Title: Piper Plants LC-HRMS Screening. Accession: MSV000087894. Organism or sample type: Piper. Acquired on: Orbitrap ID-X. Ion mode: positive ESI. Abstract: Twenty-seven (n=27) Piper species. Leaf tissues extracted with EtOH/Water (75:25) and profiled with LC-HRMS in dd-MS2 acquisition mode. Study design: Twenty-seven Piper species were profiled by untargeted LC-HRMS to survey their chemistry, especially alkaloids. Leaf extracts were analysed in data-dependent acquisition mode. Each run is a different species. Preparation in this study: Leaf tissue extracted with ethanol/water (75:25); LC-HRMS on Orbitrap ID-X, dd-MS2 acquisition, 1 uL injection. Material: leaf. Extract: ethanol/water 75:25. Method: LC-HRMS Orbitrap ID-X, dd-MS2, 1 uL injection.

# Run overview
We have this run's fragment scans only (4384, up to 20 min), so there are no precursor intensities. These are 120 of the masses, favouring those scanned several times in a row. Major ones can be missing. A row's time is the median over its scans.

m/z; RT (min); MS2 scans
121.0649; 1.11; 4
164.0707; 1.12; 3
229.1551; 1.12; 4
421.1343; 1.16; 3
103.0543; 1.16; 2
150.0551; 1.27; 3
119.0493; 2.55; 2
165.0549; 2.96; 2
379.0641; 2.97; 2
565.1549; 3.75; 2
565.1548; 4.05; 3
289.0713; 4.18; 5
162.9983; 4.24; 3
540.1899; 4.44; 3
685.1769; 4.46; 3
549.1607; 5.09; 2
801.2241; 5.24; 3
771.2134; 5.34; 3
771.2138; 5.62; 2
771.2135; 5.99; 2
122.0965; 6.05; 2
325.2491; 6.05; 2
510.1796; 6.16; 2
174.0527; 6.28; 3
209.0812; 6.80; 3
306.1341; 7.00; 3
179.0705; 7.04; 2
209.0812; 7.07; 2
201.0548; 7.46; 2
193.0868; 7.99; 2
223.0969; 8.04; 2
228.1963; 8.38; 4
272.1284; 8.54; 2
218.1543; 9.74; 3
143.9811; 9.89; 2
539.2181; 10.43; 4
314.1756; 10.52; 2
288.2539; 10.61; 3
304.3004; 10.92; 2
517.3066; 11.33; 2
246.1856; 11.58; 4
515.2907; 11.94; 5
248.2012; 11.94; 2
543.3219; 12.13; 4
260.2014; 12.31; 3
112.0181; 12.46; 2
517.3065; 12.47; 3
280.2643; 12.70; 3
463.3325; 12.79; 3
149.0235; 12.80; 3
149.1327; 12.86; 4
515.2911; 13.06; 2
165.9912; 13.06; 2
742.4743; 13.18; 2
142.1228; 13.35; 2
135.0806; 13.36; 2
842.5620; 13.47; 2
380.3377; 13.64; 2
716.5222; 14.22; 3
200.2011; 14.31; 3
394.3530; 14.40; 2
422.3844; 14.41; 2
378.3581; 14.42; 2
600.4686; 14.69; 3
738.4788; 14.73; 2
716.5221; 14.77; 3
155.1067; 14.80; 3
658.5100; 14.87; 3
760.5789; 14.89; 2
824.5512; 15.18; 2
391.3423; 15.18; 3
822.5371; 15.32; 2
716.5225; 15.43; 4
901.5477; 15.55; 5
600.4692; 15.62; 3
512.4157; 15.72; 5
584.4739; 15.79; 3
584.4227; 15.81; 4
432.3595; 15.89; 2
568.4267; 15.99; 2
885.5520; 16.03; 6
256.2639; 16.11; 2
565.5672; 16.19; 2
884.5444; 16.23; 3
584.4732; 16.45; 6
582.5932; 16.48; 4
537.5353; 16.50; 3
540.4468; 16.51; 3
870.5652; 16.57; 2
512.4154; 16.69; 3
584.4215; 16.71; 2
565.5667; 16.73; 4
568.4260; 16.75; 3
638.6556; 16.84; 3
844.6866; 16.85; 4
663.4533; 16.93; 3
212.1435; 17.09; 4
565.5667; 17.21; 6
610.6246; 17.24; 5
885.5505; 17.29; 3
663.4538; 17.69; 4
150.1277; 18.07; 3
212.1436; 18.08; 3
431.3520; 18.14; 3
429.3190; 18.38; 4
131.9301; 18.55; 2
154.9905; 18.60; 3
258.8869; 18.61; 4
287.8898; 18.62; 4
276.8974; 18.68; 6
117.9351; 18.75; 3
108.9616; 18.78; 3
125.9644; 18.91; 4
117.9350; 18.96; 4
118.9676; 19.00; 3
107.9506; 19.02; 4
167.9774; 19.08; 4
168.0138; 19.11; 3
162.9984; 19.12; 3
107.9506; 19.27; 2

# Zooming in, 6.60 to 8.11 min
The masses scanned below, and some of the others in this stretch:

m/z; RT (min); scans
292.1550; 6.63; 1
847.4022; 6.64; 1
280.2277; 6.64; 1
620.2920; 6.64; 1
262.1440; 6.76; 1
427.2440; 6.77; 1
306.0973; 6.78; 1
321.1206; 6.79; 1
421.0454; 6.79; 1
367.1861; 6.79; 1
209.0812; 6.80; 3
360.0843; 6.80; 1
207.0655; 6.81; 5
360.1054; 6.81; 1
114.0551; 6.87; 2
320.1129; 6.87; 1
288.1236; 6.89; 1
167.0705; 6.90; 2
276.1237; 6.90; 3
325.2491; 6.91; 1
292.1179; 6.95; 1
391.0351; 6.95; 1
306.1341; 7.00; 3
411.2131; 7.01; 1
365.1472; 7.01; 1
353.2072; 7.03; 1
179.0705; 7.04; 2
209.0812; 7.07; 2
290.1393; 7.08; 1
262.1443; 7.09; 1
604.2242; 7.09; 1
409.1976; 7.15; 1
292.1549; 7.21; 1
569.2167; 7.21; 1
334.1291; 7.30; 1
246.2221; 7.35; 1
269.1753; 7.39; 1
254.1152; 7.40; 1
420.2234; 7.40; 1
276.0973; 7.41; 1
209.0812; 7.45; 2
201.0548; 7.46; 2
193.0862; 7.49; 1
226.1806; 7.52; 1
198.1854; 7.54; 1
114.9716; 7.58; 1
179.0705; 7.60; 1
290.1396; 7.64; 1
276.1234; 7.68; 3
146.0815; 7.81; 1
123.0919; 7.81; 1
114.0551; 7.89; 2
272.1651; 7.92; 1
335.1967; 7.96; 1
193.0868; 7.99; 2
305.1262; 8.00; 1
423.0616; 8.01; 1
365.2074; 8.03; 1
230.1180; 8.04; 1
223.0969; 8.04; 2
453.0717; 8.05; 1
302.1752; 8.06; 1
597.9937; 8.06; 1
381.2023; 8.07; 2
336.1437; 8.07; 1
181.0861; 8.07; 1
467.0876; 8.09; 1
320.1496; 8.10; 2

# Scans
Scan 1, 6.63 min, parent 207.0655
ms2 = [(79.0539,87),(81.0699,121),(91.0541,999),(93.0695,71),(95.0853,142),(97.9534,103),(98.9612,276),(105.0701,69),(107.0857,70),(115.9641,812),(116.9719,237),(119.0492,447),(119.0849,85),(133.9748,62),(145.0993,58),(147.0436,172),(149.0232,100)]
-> Ion formula C11H11O4+; adduct and structure open. Confidence 1.00.
Peaks: 79.0539 = C6H7+; 91.0541 = C7H7+; 93.0695 = C7H9+; 105.0701 = C8H9+; 107.0857 = C8H11+ (C3O4 lost); 119.0492 = C8H7O+ (C3H4O3 lost); 119.0849 = C9H11+ (C2O4 lost); 147.0436 = C9H7O2+ (C2H4O2 lost); 149.0232 = C8H5O3+ (C3H6O lost)

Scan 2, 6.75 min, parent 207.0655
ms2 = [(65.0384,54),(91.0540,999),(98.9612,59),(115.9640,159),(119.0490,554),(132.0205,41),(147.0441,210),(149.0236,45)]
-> Ion formula C11H11O4+; adduct and structure open. Confidence 1.00.
Peaks: 65.0384 = C5H5+; 91.0540 = C7H7+; 119.0490 = C8H7O+ (C3H4O3 lost); 147.0441 = C9H7O2+ (C2H4O2 lost); 149.0236 = C8H5O3+ (C3H6O lost)

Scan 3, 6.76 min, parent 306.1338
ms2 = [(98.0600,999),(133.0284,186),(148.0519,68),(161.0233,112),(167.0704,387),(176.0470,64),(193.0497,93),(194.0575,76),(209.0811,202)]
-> C16H20NO5+; most likely C16H19NO5 as [M+H]+. No structure assigned. Confidence 0.97.
Peaks: 98.0600 = C5H8NO+; 133.0284 = C8H5O2+; 161.0233 = C9H5O3+; 167.0704 = C9H11O3+; 193.0497 = C10H9O4+; 209.0811 = C11H13O4+ (C5H7NO lost)
Structure candidates for C16H19NO5 [M+H]+, most likely first: 0.16 COc1cc(CCC(=O)N2CCC=CC2=O)cc(O)c1OC (in silico); 0.84 something else

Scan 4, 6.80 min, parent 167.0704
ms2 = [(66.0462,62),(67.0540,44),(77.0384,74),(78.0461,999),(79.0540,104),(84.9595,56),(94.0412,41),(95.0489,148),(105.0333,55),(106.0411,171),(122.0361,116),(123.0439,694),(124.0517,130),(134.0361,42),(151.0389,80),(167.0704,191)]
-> Ion formula C9H11O3+; adduct and structure open. May be an in-source fragment. Confidence 1.00.
Peaks: 67.0540 = C5H7+; 77.0384 = C6H5+ (C3H6O3 lost); 78.0461 = C6H6+•; 79.0540 = C6H7+ (C3H4O3 lost); 95.0489 = C6H7O+ (C3H4O2 lost); 105.0333 = C7H5O+ (C2H6O2 lost); 106.0411 = C7H6O+•; 122.0361 = C7H6O2+•; 123.0439 = C7H7O2+ (C2H4O lost); 124.0517 = C7H8O2+•; 151.0389 = C8H7O3+ (CH4 lost); 167.0704 = C9H11O3+ (precursor)

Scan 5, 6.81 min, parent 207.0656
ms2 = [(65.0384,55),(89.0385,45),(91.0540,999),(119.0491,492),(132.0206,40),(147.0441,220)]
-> Ion formula C11H11O4+; adduct and structure open. Confidence 1.00.
Peaks: 65.0384 = C5H5+; 89.0385 = C7H5+; 91.0540 = C7H7+; 119.0491 = C8H7O+ (C3H4O3 lost); 147.0441 = C9H7O2+ (C2H4O2 lost)

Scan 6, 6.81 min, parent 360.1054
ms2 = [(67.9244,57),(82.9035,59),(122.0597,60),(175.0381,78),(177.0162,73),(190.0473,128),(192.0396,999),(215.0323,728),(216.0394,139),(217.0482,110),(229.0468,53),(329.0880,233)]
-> Best ion formula, uncertain: C16H19NNaO7+. This ion alone may not settle the call. Confidence 0.51.
Peaks: 122.0597 = C7H8NO+; 175.0381 = C10H7O3+; 177.0162 = C7H6NaO4+; 190.0473 = C8H9NNaO3+; 192.0396 = C8H9NaO4+•; 216.0394 = C10H9NaO4+•; 229.0468 = C11H10NaO4+; 329.0880 = C15H16NNaO6+•

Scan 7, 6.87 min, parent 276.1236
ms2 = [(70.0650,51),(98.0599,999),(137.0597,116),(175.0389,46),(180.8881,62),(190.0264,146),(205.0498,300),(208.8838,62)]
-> C15H18NO4+; most likely C15H17NO4 as [M+H]+. No structure assigned. Confidence 0.94.
Peaks: 70.0650 = C4H8N+; 98.0599 = C5H8NO+; 137.0597 = C8H9O2+; 175.0389 = C10H7O3+; 190.0264 = C10H6O4+•; 205.0498 = C11H9O4+ (C4H9N lost)
Structure candidates for C15H17NO4 [M+H]+, most likely first: 0.19 COc1cc2c(cc1C=CC(=O)N1CCCC1)OCO2; 0.05 COc1cc(C=CC(=O)N2CCCC2)cc2c1OCO2; 0.76 something else

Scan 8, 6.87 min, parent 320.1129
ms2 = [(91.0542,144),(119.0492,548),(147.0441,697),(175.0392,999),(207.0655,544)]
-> Ion formula C16H18NO6+; adduct and structure open. Confidence 1.00.
Peaks: 91.0542 = C7H7+; 119.0492 = C8H7O+; 147.0441 = C9H7O2+; 175.0392 = C10H7O3+; 207.0655 = C11H11O4+

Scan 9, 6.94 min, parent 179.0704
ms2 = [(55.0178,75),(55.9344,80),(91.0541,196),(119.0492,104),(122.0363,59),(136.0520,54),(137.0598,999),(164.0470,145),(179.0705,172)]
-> Ion formula C10H11O3+; adduct and structure open. Confidence 1.00.
Peaks: 55.0178 = C3H3O+; 91.0541 = C7H7+ (C3H4O3 lost); 119.0492 = C8H7O+ (C2H4O2 lost); 137.0598 = C8H9O2+ (C2H2O lost); 164.0470 = C9H8O3+•; 179.0705 = C10H11O3+ (precursor)

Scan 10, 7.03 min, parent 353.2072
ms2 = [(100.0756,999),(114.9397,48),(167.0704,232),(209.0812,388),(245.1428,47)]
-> C18H29N2O5+; most likely C18H28N2O5 as [M+H]+. No structure assigned. Confidence 0.74.
Peaks: 100.0756 = C5H10NO+; 167.0704 = C9H11O3+; 209.0812 = C11H13O4+

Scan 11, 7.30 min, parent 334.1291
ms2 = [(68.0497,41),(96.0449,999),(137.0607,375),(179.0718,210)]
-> C17H20NO6+; most likely C17H19NO6 as [M+H]+. No structure assigned. A better scan would help confirm this. Confidence 0.88.
Peaks: 68.0497 = C4H6N+; 96.0449 = C5H6NO+
Structure candidates for C17H19NO6 [M+H]+, most likely first: 0.15 COc1cc(C(=O)CC(=O)N2CCC=CC2=O)cc(OC)c1OC (in silico); 0.85 something else

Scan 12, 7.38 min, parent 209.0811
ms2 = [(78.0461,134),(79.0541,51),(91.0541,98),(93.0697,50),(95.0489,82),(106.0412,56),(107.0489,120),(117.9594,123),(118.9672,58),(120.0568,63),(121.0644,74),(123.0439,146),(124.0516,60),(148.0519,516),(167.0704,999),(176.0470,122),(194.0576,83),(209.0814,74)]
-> Ion formula C11H13O4+; adduct and structure open. Confidence 1.00. Class: Indanes.
Peaks: 78.0461 = C6H6+•; 79.0541 = C6H7+; 91.0541 = C7H7+; 93.0697 = C7H9+; 95.0489 = C6H7O+; 107.0489 = C7H7O+; 121.0644 = C8H9O+ (C3H4O3 lost); 123.0439 = C7H7O2+ (C4H6O2 lost); 148.0519 = C9H8O2+•; 167.0704 = C9H11O3+ (C2H2O lost); 176.0470 = C10H8O3+•; 209.0814 = C11H13O4+ (precursor)

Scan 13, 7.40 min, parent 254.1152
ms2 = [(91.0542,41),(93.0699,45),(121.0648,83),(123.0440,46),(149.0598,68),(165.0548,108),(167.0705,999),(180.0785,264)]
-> Tentatively Piperlotine A, COc1ccc(C=CC(=O)N2CCCC2)cc1 (C14H17NO2, [M+Na]+). This ion alone may not settle the call. Confidence 0.53.
Peaks: 91.0542 = C7H7+; 93.0699 = C7H9+; 121.0648 = C8H9O+; 123.0440 = C7H7O2+; 149.0598 = C9H9O2+; 165.0548 = C10H8NNa+•; 167.0705 = C10H10NNa+•; 180.0785 = C11H11NNa+ (C3H6O2 lost)

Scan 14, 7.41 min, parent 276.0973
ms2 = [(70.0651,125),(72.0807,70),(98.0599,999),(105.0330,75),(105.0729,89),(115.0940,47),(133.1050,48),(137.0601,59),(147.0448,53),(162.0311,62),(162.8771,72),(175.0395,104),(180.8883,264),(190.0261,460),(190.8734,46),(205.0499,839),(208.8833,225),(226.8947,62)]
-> Elutes with scan 13, and the two masses fit one molecule, C14H17NO2, as [M+Na]+ there and [M+2Na-H]+ here. From this scan alone: Small ions: 137.0601 C8H9O2+, 98.0599 C5H8NO+, 72.0807 C4H10N+, 70.0651 C4H8N+. Ranked ion formulas (unconfirmed): C13H14N3O4+ 0.18.

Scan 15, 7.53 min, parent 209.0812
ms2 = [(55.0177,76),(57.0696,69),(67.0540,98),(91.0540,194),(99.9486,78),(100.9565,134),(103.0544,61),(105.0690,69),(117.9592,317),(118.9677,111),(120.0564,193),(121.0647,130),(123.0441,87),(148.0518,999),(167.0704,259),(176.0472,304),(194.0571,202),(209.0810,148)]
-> C11H13O4+; most likely C11H12O4 as [M+H]+. No structure assigned. Confidence 0.92.
Peaks: 55.0177 = C3H3O+; 57.0696 = C4H9+; 67.0540 = C5H7+; 91.0540 = C7H7+; 103.0544 = C8H7+; 105.0690 = C8H9+; 120.0564 = C8H8O+•; 121.0647 = C8H9O+ (C3H4O3 lost); 123.0441 = C7H7O2+ (C4H6O2 lost); 148.0518 = C9H8O2+•; 167.0704 = C9H11O3+ (C2H2O lost); 176.0472 = C10H8O3+•; 194.0571 = C10H10O4+•; 209.0810 = C11H13O4+ (precursor)

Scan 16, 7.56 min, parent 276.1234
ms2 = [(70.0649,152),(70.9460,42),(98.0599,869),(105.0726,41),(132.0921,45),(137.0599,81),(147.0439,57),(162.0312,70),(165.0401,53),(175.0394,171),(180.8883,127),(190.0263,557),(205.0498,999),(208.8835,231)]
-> C15H18NO4+; most likely C15H17NO4 as [M+H]+. No structure assigned. Confidence 0.97.
Peaks: 70.0649 = C4H8N+; 98.0599 = C5H8NO+; 137.0599 = C8H9O2+; 147.0439 = C9H7O2+; 175.0394 = C10H7O3+; 190.0263 = C10H6O4+•; 205.0498 = C11H9O4+ (C4H9N lost)
Structure candidates for C15H17NO4 [M+H]+, most likely first: 0.49 COc1cc2c(cc1C=CC(=O)N1CCCC1)OCO2; 0.05 COc1cc(C=CC(=O)N2CCCC2)cc2c1OCO2; 0.46 something else

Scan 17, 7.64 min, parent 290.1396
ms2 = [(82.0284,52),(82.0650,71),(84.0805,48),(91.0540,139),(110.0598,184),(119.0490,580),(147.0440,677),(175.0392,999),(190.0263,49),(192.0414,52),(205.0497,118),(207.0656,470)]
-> C16H20NO4+; most likely C16H19NO4 as [M+H]+. No structure assigned. Confidence 0.90. Class: Cinnamic acids and derivatives.
Peaks: 82.0284 = C4H4NO+; 82.0650 = C5H8N+; 84.0805 = C5H10N+; 91.0540 = C7H7+; 110.0598 = C6H8NO+; 119.0490 = C8H7O+; 147.0440 = C9H7O2+; 175.0392 = C10H7O3+; 205.0497 = C11H9O4+ (C5H11N lost); 207.0656 = C11H11O4+ (C5H9N lost)
Structure candidates for C16H19NO4 [M+H]+, most likely first: 0.16 COc1cc(C=CC(=O)N2C=CCCC2)cc(OC)c1O (in silico); 0.84 something else

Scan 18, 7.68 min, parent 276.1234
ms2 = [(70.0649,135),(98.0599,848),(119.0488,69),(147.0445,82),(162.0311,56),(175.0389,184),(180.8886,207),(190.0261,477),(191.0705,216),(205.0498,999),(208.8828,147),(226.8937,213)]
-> C15H18NO4+; most likely C15H17NO4 as [M+H]+. No structure assigned. Confidence 0.97.
Peaks: 70.0649 = C4H8N+; 98.0599 = C5H8NO+; 119.0488 = C8H7O+; 147.0445 = C9H7O2+; 175.0389 = C10H7O3+; 190.0261 = C10H6O4+•; 191.0705 = C11H11O3+ (C4H7NO lost); 205.0498 = C11H9O4+ (C4H9N lost)
Structure candidates for C15H17NO4 [M+H]+, most likely first: 0.49 COc1cc2c(cc1C=CC(=O)N1CCCC1)OCO2; 0.05 COc1cc(C=CC(=O)N2CCCC2)cc2c1OCO2; 0.46 something else

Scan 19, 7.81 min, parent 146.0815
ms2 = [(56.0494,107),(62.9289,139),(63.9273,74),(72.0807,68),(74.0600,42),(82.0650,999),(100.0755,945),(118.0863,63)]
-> C6H12NO3+; most likely C6H11NO3 as [M+H]+. No structure assigned. Confidence 0.99. Class: Carboxylic acids and derivatives.
Peaks: 56.0494 = C3H6N+ (C3H6O3 lost); 72.0807 = C4H10N+ (C2H2O3 lost); 74.0600 = C3H8NO+ (C3H4O2 lost); 82.0650 = C5H8N+ (CH2O2 + H2O lost); 100.0755 = C5H10NO+ (CH2O2 lost); 118.0863 = C5H12NO2+ (CO lost)
Structure candidates for C6H11NO3 [M+H]+, most likely first: 0.37 CN1CC(O)CC1C(=O)O; 0.07 O=C(O)C1CCC(O)CN1; 0.04 (4-hydroxy-1-methylpyrrolidin-2-yl) formate, CN1CC(O)CC1OC=O; 0.52 something else

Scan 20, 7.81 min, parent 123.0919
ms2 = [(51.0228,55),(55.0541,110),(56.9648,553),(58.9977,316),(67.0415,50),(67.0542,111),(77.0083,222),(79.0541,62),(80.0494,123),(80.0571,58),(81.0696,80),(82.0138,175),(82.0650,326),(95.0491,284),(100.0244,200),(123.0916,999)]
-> Small ions: 82.0650 C5H8N+, 81.0696 C6H9+, 80.0494 C5H6N+, 79.0541 C6H7+, 67.0542 C5H7+, 55.0541 C4H7+, 51.0228 C4H3+.

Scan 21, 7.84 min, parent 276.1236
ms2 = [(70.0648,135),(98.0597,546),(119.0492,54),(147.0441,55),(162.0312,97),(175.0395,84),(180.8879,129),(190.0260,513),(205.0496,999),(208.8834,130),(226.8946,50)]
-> C15H18NO4+; most likely C15H17NO4 as [M+H]+. No structure assigned. Confidence 0.98.
Peaks: 70.0648 = C4H8N+; 98.0597 = C5H8NO+; 119.0492 = C8H7O+; 147.0441 = C9H7O2+; 175.0395 = C10H7O3+; 190.0260 = C10H6O4+•; 205.0496 = C11H9O4+ (C4H9N lost)
Structure candidates for C15H17NO4 [M+H]+, most likely first: 0.49 COc1cc2c(cc1C=CC(=O)N1CCCC1)OCO2; 0.05 COc1cc(C=CC(=O)N2CCCC2)cc2c1OCO2; 0.46 something else

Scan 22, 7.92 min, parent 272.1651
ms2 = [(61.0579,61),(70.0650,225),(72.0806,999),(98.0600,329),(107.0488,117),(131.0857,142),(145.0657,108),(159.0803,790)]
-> C17H22NO2+; most likely C17H21NO2 as [M+H]+. No structure assigned. Confidence 0.75.
Peaks: 70.0650 = C4H8N+; 72.0806 = C4H10N+; 98.0600 = C5H8NO+; 107.0488 = C7H7O+; 131.0857 = C10H11+; 159.0803 = C11H11O+
Structure candidates for C17H21NO2 [M+H]+, most likely first: 0.15 O=C(C=CC=CCCc1ccc(O)cc1)N1CCCC1 (in silico); 0.85 something else

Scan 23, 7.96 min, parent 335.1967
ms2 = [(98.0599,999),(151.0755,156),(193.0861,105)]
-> C18H27N2O4+; most likely C18H26N2O4 as [M+H]+. No structure assigned. Confidence 0.83.
Peaks: 98.0599 = C5H8NO+; 151.0755 = C9H11O2+; 193.0861 = C11H13O3+

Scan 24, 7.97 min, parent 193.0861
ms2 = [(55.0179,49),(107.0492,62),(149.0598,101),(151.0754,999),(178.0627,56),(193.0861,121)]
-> Ion formula C11H13O3+; adduct and structure open. Confidence 1.00.
Peaks: 55.0179 = C3H3O+; 107.0492 = C7H7O+ (C4H6O2 lost); 149.0598 = C9H9O2+ (C2H4O lost); 151.0754 = C9H11O2+ (C2H2O lost); 193.0861 = C11H13O3+ (precursor)

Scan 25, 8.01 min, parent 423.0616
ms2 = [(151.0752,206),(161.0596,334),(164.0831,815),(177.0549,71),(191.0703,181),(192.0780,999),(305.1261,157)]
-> Ranked ion formulas (unconfirmed): C16H20KN2O7S+ 0.09.

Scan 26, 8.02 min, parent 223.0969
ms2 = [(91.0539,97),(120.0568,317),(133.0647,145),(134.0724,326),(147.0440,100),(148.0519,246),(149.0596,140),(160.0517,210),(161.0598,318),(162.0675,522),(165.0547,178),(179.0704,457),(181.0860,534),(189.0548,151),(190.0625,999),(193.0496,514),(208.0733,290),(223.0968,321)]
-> Ion formula C12H15O4+; adduct and structure open. Confidence 1.00. Class: Indanes.
Peaks: 91.0539 = C7H7+; 120.0568 = C8H8O+•; 133.0647 = C9H9O+ (C3H6O3 lost); 134.0724 = C9H10O+•; 147.0440 = C9H7O2+ (C3H8O2 lost); 148.0519 = C9H8O2+•; 149.0596 = C9H9O2+ (C3H6O2 lost); 160.0517 = C10H8O2+•; 161.0598 = C10H9O2+ (C2H6O2 lost); 162.0675 = C10H10O2+•; 165.0547 = C9H9O3+ (C3H6O lost); 179.0704 = C10H11O3+ (C2H4O lost); 181.0860 = C10H13O3+ (C2H2O lost); 189.0548 = C11H9O3+; 190.0625 = C11H10O3+•; 193.0496 = C10H9O4+ (C2H6 lost); 208.0733 = C11H12O4+•; 223.0968 = C12H15O4+ (precursor)

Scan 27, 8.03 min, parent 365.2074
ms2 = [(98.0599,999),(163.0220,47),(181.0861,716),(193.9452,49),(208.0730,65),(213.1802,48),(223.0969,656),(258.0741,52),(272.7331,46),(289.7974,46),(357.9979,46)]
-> Ranked ion formulas (unconfirmed): C19H29N2O5+ 0.67. Top candidate: [M+H]+ of C19H28N2O5. If C19H29N2O5+: fragments: 223.0969 C12H15O4+, 181.0861 C10H13O3+, 98.0599 C5H8NO+.

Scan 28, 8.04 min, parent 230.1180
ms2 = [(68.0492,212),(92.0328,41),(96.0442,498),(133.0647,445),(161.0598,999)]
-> C14H16NO2+; most likely C14H15NO2 as [M+H]+. No structure assigned. Confidence 0.98.
Peaks: 68.0492 = C4H6N+; 96.0442 = C5H6NO+; 133.0647 = C9H9O+ (C5H7NO lost); 161.0598 = C10H9O2+ (C4H7N lost)
Structure candidates for C14H15NO2 [M+H]+, most likely first: 0.10 COc1ccc(C=CC(=O)N2CC=CC2)cc1 (in silico); 0.90 something else

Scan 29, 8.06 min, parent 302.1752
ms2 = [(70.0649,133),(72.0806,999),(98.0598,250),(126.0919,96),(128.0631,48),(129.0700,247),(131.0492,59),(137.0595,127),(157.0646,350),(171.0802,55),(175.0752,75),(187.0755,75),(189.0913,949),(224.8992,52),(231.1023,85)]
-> Ion formula C18H24NO3+; adduct and structure open. Confidence 1.00.
Peaks: 70.0649 = C4H8N+; 72.0806 = C4H10N+; 98.0598 = C5H8NO+; 126.0919 = C7H12NO+; 129.0700 = C10H9+; 131.0492 = C9H7O+; 137.0595 = C8H9O2+; 157.0646 = C11H9O+; 171.0802 = C12H11O+; 175.0752 = C11H11O2+; 187.0755 = C12H11O2+; 189.0913 = C12H13O2+; 231.1023 = C14H15O3+ (C4H9N lost)

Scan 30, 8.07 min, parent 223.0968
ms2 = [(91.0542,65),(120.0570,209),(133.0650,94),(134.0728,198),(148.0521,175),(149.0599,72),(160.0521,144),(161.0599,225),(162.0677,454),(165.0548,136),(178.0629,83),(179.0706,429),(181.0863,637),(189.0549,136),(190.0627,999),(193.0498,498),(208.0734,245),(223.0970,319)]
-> Ion formula C12H15O4+; adduct and structure open. Confidence 1.00. Class: Indanes.
Peaks: 91.0542 = C7H7+; 120.0570 = C8H8O+•; 133.0650 = C9H9O+ (C3H6O3 lost); 134.0728 = C9H10O+•; 148.0521 = C9H8O2+•; 149.0599 = C9H9O2+ (C3H6O2 lost); 160.0521 = C10H8O2+•; 161.0599 = C10H9O2+ (C2H6O2 lost); 162.0677 = C10H10O2+•; 165.0548 = C9H9O3+ (C3H6O lost); 179.0706 = C10H11O3+ (C2H4O lost); 181.0863 = C10H13O3+ (C2H2O lost); 189.0549 = C11H9O3+; 190.0627 = C11H10O3+•; 193.0498 = C10H9O4+ (C2H6 lost); 208.0734 = C11H12O4+•; 223.0970 = C12H15O4+ (precursor)

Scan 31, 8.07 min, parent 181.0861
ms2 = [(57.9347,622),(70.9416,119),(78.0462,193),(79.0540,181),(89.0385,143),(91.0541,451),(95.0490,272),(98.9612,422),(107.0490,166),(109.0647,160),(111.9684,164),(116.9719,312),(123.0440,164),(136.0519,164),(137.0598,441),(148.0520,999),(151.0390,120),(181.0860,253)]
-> Ion formula C10H13O3+; adduct and structure open. May be an in-source fragment. Confidence 0.99.
Peaks: 78.0462 = C6H6+•; 79.0540 = C6H7+; 89.0385 = C7H5+ (C3H8O3 lost); 91.0541 = C7H7+ (C3H6O3 lost); 95.0490 = C6H7O+ (C4H6O2 lost); 107.0490 = C7H7O+ (C3H6O2 lost); 109.0647 = C7H9O+ (C3H4O2 lost); 123.0440 = C7H7O2+ (C3H6O lost); 136.0519 = C8H8O2+•; 137.0598 = C8H9O2+ (C2H4O lost); 148.0520 = C9H8O2+•; 151.0390 = C8H7O3+ (C2H6 lost); 181.0860 = C10H13O3+ (precursor)

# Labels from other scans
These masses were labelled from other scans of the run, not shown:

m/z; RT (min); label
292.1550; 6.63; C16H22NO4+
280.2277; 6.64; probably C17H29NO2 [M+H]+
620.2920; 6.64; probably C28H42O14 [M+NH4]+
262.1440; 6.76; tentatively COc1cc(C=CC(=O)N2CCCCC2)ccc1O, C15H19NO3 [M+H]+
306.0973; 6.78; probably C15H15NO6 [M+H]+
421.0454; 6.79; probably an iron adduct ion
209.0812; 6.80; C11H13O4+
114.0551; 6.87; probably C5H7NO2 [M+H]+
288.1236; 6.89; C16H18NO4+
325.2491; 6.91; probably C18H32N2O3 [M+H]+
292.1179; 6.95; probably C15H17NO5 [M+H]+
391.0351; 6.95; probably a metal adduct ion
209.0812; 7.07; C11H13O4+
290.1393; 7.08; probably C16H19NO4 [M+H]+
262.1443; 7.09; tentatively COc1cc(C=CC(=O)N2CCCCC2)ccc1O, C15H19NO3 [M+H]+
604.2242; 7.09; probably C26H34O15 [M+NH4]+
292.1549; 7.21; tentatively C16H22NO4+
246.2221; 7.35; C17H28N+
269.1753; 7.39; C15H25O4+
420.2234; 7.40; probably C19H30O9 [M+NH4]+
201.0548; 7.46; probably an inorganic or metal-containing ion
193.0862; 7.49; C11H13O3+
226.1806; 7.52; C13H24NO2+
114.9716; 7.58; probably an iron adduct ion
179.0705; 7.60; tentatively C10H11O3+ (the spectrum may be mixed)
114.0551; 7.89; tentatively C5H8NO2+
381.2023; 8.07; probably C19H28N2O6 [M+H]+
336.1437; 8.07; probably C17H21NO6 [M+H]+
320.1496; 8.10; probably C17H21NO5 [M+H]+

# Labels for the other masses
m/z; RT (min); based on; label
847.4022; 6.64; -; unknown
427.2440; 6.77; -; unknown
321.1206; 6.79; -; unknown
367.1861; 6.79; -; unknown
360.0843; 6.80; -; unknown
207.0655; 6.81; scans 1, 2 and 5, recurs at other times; C11H11O4+ (perhaps background, or a peak's tail)
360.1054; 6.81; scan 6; tentatively C16H19NNaO7+
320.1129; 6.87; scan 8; C16H18NO6+
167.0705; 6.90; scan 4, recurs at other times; C9H11O3+ (perhaps background, or a peak's tail)
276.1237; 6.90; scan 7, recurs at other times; probably C15H17NO4 [M+H]+ (perhaps background, or a peak's tail)
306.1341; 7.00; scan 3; probably C16H19NO5 [M+H]+
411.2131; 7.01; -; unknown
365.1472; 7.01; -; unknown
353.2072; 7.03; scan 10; probably C18H28N2O5 [M+H]+
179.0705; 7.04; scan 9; C10H11O3+
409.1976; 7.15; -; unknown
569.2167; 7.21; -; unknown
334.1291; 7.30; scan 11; probably C17H19NO6 [M+H]+
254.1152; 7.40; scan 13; tentatively Piperlotine A, C14H17NO2 [M+Na]+
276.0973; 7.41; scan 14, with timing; probably [M+2Na-H]+ of the molecule that gives 254.1152 (tentatively Piperlotine A)
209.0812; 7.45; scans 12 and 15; probably C11H12O4 [M+H]+
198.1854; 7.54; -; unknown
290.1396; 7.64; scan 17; probably C16H19NO4 [M+H]+
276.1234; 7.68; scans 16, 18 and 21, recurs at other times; probably C15H17NO4 [M+H]+ (perhaps background, or a peak's tail)
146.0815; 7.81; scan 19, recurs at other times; probably C6H11NO3 [M+H]+ (perhaps background, or a peak's tail)
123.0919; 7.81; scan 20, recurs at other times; unknown (perhaps background, or a peak's tail)
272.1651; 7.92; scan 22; probably C17H21NO2 [M+H]+
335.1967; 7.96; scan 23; probably C18H26N2O4 [M+H]+
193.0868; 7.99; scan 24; C11H13O3+
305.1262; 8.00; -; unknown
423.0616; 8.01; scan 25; unknown
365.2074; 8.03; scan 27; unknown
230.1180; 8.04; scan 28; probably C14H15NO2 [M+H]+
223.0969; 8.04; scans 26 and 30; C12H15O4+
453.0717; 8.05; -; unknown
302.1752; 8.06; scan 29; C18H24NO3+
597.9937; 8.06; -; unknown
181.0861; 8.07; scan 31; C10H13O3+
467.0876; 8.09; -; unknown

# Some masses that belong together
- At 7.40 min, 2 masses probably come from one molecule, tentatively Piperlotine A (C14H17NO2): 254.1152 [M+Na]+ and 276.0973 [M+2Na-H]+.